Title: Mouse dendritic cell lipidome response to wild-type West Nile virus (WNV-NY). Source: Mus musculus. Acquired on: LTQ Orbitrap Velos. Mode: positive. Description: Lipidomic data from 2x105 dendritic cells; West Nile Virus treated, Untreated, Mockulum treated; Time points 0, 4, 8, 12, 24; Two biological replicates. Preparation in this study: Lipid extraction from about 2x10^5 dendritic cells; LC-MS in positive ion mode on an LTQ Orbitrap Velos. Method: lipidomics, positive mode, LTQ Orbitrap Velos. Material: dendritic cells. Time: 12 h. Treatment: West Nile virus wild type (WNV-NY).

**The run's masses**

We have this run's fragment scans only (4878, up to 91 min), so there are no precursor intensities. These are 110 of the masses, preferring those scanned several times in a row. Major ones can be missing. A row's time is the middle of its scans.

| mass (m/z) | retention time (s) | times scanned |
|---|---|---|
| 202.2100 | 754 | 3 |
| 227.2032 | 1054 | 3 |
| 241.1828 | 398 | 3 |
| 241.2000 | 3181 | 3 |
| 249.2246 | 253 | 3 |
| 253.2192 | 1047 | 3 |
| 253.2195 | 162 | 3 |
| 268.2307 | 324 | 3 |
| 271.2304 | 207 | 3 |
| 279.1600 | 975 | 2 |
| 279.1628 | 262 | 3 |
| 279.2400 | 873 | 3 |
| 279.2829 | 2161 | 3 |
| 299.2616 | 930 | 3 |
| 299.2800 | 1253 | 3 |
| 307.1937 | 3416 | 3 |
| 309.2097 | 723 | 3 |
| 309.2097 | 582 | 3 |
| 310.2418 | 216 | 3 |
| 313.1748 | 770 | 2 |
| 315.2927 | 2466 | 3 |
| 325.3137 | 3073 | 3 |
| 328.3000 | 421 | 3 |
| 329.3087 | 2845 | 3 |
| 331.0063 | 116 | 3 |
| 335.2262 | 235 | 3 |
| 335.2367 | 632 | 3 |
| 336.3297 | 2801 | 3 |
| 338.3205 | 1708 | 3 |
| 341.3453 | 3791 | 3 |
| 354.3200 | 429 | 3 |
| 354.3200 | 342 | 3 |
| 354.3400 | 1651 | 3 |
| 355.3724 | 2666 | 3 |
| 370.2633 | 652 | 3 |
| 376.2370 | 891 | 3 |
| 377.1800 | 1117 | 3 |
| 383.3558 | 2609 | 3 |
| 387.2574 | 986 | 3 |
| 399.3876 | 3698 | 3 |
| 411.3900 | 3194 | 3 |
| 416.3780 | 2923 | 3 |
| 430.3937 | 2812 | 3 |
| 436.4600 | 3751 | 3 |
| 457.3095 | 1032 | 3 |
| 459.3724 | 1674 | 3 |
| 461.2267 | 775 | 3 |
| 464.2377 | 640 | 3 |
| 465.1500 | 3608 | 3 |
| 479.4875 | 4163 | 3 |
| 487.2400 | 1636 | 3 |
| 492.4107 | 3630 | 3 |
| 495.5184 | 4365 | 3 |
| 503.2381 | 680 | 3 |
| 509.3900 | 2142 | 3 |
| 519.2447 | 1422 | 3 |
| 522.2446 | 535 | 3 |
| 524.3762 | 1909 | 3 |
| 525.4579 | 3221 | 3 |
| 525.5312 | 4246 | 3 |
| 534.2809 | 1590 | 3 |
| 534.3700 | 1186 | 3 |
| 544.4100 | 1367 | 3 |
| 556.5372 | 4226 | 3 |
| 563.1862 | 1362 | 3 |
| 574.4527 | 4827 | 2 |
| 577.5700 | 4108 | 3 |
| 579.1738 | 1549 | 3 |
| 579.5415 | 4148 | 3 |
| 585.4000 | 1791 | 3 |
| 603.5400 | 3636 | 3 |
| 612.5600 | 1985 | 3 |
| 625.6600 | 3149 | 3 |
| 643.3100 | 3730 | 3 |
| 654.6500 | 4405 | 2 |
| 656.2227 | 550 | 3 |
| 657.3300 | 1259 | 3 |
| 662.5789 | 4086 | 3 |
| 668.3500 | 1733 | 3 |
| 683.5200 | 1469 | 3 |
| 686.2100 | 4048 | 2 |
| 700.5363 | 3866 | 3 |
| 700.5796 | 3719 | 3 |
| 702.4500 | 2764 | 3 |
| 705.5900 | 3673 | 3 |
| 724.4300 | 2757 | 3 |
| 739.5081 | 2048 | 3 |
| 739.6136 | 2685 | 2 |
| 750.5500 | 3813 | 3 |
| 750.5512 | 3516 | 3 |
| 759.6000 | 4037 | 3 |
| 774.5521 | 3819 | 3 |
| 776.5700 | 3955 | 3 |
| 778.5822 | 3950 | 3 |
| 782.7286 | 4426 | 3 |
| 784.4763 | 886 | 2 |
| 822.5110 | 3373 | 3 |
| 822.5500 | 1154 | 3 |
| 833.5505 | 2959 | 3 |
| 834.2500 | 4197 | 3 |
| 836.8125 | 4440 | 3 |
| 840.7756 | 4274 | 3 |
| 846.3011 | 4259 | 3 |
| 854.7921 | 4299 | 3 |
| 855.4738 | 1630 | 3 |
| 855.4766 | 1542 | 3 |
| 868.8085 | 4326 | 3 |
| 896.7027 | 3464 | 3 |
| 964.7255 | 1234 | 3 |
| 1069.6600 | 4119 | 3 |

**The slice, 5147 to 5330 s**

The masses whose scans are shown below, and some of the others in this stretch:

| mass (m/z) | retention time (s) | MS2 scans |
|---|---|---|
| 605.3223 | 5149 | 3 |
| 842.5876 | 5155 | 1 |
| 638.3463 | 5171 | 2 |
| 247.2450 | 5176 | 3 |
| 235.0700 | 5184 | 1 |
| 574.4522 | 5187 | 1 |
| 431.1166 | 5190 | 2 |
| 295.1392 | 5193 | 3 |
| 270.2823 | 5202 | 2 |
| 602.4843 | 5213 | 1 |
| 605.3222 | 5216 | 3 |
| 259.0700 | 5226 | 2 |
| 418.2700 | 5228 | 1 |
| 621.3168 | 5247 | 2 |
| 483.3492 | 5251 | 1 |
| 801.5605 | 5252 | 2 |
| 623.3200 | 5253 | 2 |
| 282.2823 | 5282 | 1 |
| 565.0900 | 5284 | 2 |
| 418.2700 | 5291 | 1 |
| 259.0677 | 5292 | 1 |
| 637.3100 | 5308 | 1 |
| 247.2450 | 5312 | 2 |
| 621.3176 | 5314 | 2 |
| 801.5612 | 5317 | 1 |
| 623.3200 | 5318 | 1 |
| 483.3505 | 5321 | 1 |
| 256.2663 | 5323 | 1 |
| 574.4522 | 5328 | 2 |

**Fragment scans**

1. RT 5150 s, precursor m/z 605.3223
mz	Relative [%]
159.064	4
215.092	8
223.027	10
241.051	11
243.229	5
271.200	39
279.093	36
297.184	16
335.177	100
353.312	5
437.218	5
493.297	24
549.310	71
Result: Likely Bis (2,4-di-tert-butylphenyl) pentaerythritol diphosphite, CC(C)(C)c1ccc(OP2OCC3(CO2)COP(Oc2ccc(C(C)(C)C)cc2C(C)(C)C)OC3)c(C(C)(C)C)c1 (C33H50O6P2, [M+H]+). A better scan would help confirm this. Confidence 0.73.
Structure candidates for C33H50O6P2 [M+H]+, most likely first: Bis (2,4-di-tert-butylphenyl) pentaerythritol diphosphite, CC(C)(C)c1ccc(OP2OCC3(CO2)COP(Oc2ccc(C(C)(C)C)cc2C(C)(C)C)OC3)c(C(C)(C)C)c1, p=73%; none of these, p=27%

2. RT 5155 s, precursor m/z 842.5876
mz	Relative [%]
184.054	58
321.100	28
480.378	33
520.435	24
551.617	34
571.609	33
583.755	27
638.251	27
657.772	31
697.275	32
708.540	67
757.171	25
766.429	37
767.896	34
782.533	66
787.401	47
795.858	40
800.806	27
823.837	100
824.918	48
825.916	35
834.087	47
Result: Tentative composition C50H76N5O6+. Another ion of the same compound would help confirm this.

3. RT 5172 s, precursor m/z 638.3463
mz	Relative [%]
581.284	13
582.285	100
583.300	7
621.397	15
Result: Neutral losses: C4H8 to 582.285. Formula candidates: C29H52NO14+ 0.10.

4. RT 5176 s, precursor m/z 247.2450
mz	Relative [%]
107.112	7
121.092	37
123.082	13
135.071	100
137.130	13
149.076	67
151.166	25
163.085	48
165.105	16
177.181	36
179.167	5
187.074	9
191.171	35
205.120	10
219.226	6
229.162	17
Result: The ion is C18H31+. A better scan would help confirm this. Much of the strong signal is not assigned to this ion.

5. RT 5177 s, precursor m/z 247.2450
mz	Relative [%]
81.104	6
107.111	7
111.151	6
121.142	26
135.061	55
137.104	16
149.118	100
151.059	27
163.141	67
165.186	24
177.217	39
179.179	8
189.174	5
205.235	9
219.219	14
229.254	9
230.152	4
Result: The ion is C18H31+. A better scan would help confirm this. Much of the strong signal is not assigned to this ion.

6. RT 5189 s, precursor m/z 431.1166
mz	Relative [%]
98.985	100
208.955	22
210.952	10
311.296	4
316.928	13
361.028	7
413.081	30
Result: Formula candidates: C18H24KN4O4S+ 0.80. If right, neutral C18H24N4O4S, [M+K]+. If C18H24KN4O4S+: fragment formulas: 208.955 C4H2KN4O2S+, 98.985 C2H4KO2+.

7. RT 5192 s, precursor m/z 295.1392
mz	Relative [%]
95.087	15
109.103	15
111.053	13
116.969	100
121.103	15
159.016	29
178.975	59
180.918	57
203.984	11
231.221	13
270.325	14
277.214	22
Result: Fragments with one fitting formula: 121.103 C9H13+, 109.103 C8H13+.

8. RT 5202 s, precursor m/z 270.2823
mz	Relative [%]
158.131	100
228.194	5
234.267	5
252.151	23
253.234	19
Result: Tentative composition C17H36NO+. A better scan would help confirm this. Much of the strong signal is not assigned to this ion.

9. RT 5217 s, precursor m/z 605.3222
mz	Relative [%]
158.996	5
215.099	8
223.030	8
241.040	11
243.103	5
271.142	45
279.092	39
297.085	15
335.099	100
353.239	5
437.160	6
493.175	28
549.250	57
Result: Likely Bis (2,4-di-tert-butylphenyl) pentaerythritol diphosphite, CC(C)(C)c1ccc(OP2OCC3(CO2)COP(Oc2ccc(C(C)(C)C)cc2C(C)(C)C)OC3)c(C(C)(C)C)c1 (C33H50O6P2, [M+H]+). Confidence 0.73. Likely class: Benzene and substituted derivatives. A better scan would help confirm this.
Structure candidates for C33H50O6P2 [M+H]+, most likely first: Bis (2,4-di-tert-butylphenyl) pentaerythritol diphosphite, CC(C)(C)c1ccc(OP2OCC3(CO2)COP(Oc2ccc(C(C)(C)C)cc2C(C)(C)C)OC3)c(C(C)(C)C)c1, p=73%; none of these, p=27%
Fragment ions: 335.099: C17H21O3P2+; 241.040: C7H15O5P2+; 223.030: C7H13O4P2+

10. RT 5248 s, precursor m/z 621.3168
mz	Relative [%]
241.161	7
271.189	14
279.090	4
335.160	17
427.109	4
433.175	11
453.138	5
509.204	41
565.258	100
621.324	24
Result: C33H51O7P2+; most likely C33H50O7P2 as [M+H]+. No structure assigned. A better scan would help confirm this. Confidence 0.89.
Structure candidates for C33H50O7P2 [M+H]+, most likely first: CC(C)(C)c1ccc(OP2OCC3(CO2)COP(=O)(Oc2ccc(C(C)(C)C)cc2C(C)(C)C)OC3)c(C(C)(C)C)c1, p=29%; CC(C)(C)c1ccc(OP2(=O)OCC3(CO2)COP(=O)(c2ccc(C(C)(C)C)cc2C(C)(C)C)OC3)c(C(C)(C)C)c1 (in silico), p=3%; none of these, p=68%
Fragment ions: 621.324: C33H51O7P2+ (precursor); 565.258: C29H43O7P2+ loss of C4H8; 433.175: C23H31O4P2+; 427.109: C19H25O7P2+

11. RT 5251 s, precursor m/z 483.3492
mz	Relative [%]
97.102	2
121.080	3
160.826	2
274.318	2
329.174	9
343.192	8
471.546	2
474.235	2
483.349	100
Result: Fragments with one fitting formula: 97.102 C7H13+. Formula candidates: C24H52O7P+ 0.09.

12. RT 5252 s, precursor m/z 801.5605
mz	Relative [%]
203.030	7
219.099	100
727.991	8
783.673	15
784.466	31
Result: [M+NH4]+ of C48H69N3O6; a weak lead is Irganox 3114, CC(C)(C)c1cc(Cn2c(=O)n(Cc3cc(C(C)(C)C)c(O)c(C(C)(C)C)c3)c(=O)n(Cc3cc(C(C)(C)C)c(O)c(C(C)(C)C)c3)c2=O)cc(C(C)(C)C)c1O or something close to it. A better scan would help confirm this. Confidence 0.68.
Structure candidates for C48H69N3O6 [M+NH4]+, most likely first: Irganox 3114, CC(C)(C)c1cc(Cn2c(=O)n(Cc3cc(C(C)(C)C)c(O)c(C(C)(C)C)c3)c(=O)n(Cc3cc(C(C)(C)C)c(O)c(C(C)(C)C)c3)c2=O)cc(C(C)(C)C)c1O, p=33%; none of these, p=67%
Fragment ions: 219.099: C8H15N2O5+; 203.030: C6H7N2O6+

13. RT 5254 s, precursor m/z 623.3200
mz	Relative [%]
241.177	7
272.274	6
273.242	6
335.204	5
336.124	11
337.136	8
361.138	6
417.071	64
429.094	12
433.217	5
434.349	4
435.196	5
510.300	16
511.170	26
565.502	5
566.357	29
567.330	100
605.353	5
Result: Tentative composition C33H51O7P2+. The selected precursor is its M+2 isotope peak.

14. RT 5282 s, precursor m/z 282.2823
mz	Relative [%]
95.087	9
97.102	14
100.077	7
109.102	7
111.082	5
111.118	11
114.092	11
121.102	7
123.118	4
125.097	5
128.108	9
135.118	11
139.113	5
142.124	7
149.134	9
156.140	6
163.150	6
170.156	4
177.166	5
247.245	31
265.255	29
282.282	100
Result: A weak lead: FA 18:1 amide, C18H35NO, [M+H]+. Confidence 0.53.
Fragment ions: 282.282: C18H36NO+ (precursor); 265.255: C18H33O+ loss of NH3; 247.245: C18H31+ loss of H2O + NH3; 170.156: C10H20NO+; 156.140: C9H18NO+; 149.134: C11H17+; 142.124: C8H16NO+; 139.113: C9H15O+; 135.118: C10H15+; 128.108: C7H14NO+; 125.097: C8H13O+; 123.118: C9H15+; 121.102: C9H13+; 114.092: C6H12NO+; 111.118: C8H15+; 111.082: C7H11O+; 109.102: C8H13+; 100.077: C5H10NO+; 97.102: C7H13+; 95.087: C7H11+

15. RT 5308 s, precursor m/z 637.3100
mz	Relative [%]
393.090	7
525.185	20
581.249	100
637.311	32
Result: Neutral losses: C4H8 to 581.249. Formula candidates: C29H49O15+ 0.39.

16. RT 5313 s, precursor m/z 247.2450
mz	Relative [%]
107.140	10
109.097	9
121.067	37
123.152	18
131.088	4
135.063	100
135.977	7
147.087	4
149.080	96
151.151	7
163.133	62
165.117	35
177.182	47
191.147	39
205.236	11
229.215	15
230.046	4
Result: The ion is C18H31+. A better scan would help confirm this. Much of the strong signal is not assigned to this ion.

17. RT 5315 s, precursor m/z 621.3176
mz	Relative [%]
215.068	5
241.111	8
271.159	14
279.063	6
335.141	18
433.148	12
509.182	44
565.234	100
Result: The ion is C33H51O7P2+. A better scan would help confirm this. Much of the strong signal is not assigned to this ion.

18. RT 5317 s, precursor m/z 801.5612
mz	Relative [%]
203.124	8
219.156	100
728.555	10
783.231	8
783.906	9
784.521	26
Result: Tentative composition C48H73N4O6+. Another ion of the same compound would help confirm this.

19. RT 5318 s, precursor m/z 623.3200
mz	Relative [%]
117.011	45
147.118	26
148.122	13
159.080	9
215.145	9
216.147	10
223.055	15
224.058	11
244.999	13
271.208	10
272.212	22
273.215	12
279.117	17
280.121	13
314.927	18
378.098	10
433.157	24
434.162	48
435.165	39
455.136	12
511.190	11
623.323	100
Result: C33H51O7P2+; most likely C33H50O7P2 as [M+H]+. No structure assigned. The selected precursor is its M+2 isotope peak. Confidence 0.80.

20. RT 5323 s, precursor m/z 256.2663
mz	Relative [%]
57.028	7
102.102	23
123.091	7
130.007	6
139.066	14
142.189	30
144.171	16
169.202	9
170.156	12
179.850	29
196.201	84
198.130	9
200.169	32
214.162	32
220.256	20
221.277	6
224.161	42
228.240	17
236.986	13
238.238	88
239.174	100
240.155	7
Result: Tentative composition C16H34NO+. A better scan would help confirm this. Much of the strong signal is not assigned to this ion.

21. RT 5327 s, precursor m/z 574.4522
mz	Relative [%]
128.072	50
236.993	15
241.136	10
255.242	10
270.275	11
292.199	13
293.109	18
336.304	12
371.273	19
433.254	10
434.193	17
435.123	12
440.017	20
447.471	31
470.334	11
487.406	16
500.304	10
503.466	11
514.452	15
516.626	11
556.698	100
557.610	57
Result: Tentative composition C35H60NO5+. A better scan would help confirm this. Much of the strong signal is not assigned to this ion.

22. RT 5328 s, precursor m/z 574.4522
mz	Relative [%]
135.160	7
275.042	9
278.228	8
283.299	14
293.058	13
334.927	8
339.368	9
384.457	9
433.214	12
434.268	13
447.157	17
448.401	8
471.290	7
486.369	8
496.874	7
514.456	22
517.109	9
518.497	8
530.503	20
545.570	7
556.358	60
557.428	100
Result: Tentative composition C35H60NO5+. A better scan would help confirm this.

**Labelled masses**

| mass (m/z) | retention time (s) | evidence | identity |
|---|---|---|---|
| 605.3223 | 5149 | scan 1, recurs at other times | likely Bis (2,4-di-tert-butylphenyl) pentaerythritol diphosphite, C33H50O6P2 [M+H]+, usually a lab contaminant (perhaps background, or a peak's tail) |
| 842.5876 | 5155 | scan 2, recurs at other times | tentatively C50H76N5O6+ (perhaps background, or a peak's tail) |
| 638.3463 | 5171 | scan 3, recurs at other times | unknown (perhaps background, or a peak's tail) |
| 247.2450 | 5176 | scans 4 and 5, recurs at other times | probably C18H31+ (the spectrum may be mixed) (perhaps background, or a peak's tail) |
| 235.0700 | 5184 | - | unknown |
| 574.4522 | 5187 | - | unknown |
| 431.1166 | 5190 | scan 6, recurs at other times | unknown (perhaps background, or a peak's tail) |
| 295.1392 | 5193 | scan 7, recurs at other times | unknown (perhaps background, or a peak's tail) |
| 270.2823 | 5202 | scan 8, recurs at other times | tentatively C17H36NO+ (the spectrum may be mixed) (perhaps background, or a peak's tail) |
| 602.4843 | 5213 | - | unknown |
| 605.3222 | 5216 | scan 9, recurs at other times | likely Bis (2,4-di-tert-butylphenyl) pentaerythritol diphosphite, C33H50O6P2 [M+H]+, usually a lab contaminant (perhaps background, or a peak's tail) |
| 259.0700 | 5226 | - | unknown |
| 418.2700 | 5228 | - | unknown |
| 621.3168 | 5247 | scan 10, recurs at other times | probably C33H50O7P2 [M+H]+ (perhaps background, or a peak's tail) |
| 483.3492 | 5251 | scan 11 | unknown |
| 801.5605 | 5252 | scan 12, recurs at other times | tentatively Irganox 3114 or an isomer, C48H69N3O6 [M+NH4]+, usually a lab contaminant (perhaps background, or a peak's tail) |
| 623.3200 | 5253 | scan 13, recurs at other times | perhaps an isotope peak of C33H51O7P2+ (perhaps background, or a peak's tail) |
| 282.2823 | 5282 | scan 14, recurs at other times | tentatively FA 18:1 amide, C18H35NO [M+H]+, usually a lab contaminant (perhaps background, or a peak's tail) |
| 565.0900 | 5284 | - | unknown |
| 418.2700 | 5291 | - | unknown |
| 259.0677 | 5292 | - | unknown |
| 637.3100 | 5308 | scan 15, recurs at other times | unknown (perhaps background, or a peak's tail) |
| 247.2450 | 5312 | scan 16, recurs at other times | probably C18H31+ (the spectrum may be mixed) (perhaps background, or a peak's tail) |
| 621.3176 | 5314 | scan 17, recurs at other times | probably C33H51O7P2+ (the spectrum may be mixed) (perhaps background, or a peak's tail) |
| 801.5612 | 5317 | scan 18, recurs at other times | tentatively C48H73N4O6+ (perhaps background, or a peak's tail) |
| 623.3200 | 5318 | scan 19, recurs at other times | perhaps an isotope peak of C33H51O7P2+ (perhaps background, or a peak's tail) |
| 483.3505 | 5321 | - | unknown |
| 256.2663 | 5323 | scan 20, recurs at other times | tentatively C16H34NO+ (the spectrum may be mixed) (perhaps background, or a peak's tail) |
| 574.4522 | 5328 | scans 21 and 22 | tentatively C35H60NO5+ (the spectrum may be mixed) |